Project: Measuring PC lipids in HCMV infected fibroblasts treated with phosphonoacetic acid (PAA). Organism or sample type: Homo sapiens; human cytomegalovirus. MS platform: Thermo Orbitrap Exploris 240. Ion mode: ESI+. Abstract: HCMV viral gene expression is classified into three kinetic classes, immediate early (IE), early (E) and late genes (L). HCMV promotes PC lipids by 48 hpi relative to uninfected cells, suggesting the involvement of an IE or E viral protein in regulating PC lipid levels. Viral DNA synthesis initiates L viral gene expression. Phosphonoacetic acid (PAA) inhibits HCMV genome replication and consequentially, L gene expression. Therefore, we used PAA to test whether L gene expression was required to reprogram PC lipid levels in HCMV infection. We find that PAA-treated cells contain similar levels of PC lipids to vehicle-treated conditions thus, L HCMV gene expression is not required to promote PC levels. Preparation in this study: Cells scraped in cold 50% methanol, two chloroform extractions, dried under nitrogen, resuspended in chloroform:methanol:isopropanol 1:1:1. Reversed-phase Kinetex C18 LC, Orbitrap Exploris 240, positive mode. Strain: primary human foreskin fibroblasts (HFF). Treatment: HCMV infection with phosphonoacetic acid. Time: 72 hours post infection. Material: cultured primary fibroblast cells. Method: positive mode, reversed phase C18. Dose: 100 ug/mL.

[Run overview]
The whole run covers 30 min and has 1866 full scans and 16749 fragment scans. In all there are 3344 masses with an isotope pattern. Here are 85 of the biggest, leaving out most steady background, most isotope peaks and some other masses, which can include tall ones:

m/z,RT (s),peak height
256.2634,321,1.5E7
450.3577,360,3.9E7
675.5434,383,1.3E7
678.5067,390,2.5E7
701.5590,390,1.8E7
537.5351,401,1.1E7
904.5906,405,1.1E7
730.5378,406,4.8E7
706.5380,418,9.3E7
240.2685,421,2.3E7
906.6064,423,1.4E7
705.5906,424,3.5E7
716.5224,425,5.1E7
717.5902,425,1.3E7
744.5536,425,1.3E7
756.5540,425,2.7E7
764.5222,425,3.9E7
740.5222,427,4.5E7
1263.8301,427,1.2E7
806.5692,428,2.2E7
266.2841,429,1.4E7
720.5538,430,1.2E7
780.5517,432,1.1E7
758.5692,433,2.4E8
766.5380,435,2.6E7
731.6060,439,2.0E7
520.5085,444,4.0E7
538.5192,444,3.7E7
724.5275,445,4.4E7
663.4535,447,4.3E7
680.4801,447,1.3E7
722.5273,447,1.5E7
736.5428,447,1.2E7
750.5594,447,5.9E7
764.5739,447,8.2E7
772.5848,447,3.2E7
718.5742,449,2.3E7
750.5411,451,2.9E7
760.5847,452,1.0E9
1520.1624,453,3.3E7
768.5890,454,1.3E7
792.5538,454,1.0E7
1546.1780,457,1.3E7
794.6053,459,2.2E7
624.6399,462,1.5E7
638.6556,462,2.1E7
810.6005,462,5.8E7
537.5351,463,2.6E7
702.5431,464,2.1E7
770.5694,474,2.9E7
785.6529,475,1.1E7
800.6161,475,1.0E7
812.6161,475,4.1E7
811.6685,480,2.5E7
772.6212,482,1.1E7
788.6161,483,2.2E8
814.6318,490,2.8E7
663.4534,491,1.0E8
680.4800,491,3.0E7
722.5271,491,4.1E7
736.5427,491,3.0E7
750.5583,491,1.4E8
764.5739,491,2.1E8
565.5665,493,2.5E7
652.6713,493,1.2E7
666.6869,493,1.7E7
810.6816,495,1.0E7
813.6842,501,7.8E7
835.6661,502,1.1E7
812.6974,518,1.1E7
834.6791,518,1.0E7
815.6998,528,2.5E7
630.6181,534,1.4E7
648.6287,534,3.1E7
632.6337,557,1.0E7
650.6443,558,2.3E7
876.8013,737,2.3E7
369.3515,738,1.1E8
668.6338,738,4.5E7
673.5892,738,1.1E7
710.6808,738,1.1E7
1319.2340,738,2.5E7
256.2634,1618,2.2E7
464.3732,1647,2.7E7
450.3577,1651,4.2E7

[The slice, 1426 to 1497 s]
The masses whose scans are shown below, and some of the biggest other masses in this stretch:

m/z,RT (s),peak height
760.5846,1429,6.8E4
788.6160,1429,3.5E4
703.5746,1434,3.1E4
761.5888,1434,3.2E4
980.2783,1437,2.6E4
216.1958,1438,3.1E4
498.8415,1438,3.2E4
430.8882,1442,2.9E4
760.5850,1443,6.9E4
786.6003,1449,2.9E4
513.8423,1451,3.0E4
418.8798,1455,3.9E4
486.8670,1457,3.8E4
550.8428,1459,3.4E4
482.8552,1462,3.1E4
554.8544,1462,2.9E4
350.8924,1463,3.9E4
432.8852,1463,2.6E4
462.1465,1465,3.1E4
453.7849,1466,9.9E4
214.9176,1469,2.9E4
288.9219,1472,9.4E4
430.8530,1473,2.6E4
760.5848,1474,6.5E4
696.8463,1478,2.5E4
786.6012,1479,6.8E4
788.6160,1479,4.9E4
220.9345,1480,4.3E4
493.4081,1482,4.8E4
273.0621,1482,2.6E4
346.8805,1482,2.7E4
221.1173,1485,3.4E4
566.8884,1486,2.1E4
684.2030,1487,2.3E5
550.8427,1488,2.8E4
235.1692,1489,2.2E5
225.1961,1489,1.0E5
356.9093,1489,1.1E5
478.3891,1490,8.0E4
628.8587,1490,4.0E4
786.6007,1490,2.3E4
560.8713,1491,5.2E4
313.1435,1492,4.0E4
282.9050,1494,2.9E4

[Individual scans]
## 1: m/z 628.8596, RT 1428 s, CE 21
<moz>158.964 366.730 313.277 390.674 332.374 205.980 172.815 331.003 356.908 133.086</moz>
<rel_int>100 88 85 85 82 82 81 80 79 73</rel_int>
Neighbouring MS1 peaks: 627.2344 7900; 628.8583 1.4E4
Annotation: Likely inorganic or metal-containing ion.

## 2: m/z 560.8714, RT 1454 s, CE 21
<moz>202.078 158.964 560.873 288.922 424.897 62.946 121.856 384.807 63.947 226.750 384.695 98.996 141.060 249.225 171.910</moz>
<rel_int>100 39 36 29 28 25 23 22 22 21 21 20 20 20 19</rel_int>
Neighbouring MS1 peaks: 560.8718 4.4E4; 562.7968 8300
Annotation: Likely inorganic or metal-containing ion.

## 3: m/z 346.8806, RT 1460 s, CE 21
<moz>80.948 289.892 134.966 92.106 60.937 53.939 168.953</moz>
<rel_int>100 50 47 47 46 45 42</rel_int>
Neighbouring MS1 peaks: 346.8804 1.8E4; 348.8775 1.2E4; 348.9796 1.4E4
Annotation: Likely inorganic or metal-containing ion.

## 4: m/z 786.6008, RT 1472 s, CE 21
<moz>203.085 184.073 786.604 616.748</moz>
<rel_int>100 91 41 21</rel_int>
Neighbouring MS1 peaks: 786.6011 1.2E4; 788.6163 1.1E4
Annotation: Ion formula probably C44H85NO8P+.
Peaks:
- 184.073: C5H15NO4P+
- 203.085: C16H11+
- 786.604: C44H85NO8P+ (precursor)

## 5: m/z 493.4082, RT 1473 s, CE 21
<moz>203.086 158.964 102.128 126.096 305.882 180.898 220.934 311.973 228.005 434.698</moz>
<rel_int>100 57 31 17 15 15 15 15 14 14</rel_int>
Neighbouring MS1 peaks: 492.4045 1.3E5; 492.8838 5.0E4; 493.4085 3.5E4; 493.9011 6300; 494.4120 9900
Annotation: Ion formula probably C30H54NO4+. The selected precursor is its M+1 isotope peak. The spectrum may be mixed.

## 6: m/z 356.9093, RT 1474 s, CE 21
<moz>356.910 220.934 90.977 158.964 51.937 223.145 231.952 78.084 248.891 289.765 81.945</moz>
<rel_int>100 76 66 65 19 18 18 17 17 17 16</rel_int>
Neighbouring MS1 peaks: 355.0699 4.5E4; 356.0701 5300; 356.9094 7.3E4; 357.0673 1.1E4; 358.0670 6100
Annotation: Likely inorganic or metal-containing ion.

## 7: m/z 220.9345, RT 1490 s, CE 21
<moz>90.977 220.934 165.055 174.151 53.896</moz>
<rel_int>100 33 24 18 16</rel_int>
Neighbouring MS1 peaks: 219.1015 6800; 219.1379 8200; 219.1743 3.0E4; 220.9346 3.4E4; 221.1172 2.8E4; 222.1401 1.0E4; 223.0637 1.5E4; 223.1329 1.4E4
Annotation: Likely inorganic or metal-containing ion.

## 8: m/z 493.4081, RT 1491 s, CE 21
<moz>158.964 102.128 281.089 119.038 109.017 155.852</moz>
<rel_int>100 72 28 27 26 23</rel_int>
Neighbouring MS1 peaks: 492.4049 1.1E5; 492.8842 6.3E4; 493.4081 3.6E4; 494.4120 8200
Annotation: Ion formula probably C30H54NO4+. The selected precursor is its M+1 isotope peak. The spectrum may be mixed.

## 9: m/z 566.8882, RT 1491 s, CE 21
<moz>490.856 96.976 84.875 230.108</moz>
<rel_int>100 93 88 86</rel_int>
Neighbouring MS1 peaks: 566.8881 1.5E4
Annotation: Likely salt cluster ion.

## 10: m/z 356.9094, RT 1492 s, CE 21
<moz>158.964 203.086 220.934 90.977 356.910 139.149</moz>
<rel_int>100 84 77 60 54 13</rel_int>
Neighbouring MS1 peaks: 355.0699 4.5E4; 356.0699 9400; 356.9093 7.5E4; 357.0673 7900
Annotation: Likely inorganic or metal-containing ion.

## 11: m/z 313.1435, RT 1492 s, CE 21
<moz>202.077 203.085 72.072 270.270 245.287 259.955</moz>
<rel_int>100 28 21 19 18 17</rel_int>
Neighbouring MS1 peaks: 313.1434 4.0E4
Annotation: Ion formula probably C19H21O4+.
Peaks:
- 202.077: C16H10+•
- 203.085: C16H11+

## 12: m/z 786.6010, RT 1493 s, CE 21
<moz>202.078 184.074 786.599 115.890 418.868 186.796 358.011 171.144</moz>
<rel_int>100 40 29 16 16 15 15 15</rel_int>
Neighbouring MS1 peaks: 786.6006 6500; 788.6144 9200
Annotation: Ion formula probably C44H85NO8P+.
Peaks:
- 184.074: C5H15NO4P+
- 786.599: C44H85NO8P+ (precursor)

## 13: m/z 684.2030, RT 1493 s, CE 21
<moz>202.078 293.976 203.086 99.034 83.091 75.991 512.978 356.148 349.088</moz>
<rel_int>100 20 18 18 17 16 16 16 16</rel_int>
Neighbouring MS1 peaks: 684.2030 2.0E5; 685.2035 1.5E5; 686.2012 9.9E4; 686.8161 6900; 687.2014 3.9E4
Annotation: Likely siloxane background ion. A better scan would help confirm this.

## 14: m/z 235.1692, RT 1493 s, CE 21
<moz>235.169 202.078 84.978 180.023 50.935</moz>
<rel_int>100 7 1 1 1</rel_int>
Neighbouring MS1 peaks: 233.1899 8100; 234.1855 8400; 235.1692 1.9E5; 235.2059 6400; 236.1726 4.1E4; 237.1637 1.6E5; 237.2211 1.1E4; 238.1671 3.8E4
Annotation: Ion formula probably C15H23O2+.

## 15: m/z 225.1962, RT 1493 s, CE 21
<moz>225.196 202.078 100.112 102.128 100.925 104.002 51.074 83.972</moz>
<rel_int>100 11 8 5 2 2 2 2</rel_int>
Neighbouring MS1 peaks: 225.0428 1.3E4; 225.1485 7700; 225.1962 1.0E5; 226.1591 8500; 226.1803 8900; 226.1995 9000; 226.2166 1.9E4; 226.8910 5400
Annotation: Ion formula probably C13H25N2O+.

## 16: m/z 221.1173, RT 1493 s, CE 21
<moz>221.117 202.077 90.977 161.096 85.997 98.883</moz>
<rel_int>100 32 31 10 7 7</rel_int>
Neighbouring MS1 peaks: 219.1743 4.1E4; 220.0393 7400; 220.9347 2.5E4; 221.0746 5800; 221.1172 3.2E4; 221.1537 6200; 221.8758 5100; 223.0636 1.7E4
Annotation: Ion formula probably C13H17O3+. May be an in-source fragment. The spectrum may be mixed.

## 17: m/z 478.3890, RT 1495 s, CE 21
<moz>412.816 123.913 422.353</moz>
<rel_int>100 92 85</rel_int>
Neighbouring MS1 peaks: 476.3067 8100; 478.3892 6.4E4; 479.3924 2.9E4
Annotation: Ion formula probably C29H52NO4+. Much of the strong signal is not assigned to this ion.

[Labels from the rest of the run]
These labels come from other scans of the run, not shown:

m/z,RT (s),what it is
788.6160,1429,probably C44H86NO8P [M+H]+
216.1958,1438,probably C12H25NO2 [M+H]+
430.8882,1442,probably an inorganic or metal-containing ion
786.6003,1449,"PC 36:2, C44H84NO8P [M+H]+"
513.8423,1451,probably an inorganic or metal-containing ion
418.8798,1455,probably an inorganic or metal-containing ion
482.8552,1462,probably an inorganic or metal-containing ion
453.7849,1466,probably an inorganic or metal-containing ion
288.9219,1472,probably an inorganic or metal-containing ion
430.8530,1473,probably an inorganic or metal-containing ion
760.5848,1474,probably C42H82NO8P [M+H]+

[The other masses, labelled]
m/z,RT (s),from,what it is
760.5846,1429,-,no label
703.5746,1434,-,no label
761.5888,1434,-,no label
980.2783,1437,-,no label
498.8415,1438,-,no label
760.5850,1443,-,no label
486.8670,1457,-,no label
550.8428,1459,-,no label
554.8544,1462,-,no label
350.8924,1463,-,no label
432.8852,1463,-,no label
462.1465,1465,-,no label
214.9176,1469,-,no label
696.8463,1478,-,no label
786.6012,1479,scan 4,tentatively C44H85NO8P+
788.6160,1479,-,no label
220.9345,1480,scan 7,probably an inorganic or metal-containing ion
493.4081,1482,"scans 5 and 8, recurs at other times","perhaps an isotope peak of C30H54NO4+ (perhaps background, or a peak's tail)"
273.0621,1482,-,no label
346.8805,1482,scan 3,probably an inorganic or metal-containing ion
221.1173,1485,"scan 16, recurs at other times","tentatively C13H17O3+ (the spectrum may be mixed) (perhaps background, or a peak's tail)"
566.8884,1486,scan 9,probably a salt cluster ion
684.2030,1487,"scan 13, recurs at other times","probably a siloxane background ion (perhaps background, or a peak's tail)"
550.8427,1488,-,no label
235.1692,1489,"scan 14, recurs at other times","tentatively C15H23O2+ (perhaps background, or a peak's tail)"
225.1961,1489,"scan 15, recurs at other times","tentatively C13H25N2O+ (perhaps background, or a peak's tail)"
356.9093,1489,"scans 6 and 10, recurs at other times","probably an inorganic or metal-containing ion (perhaps background, or a peak's tail)"
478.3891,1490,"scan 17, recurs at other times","tentatively C29H52NO4+ (the spectrum may be mixed) (perhaps background, or a peak's tail)"
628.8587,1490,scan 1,probably an inorganic or metal-containing ion
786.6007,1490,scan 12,tentatively C44H85NO8P+
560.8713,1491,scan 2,probably an inorganic or metal-containing ion
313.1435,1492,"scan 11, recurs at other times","tentatively C19H21O4+ (perhaps background, or a peak's tail)"
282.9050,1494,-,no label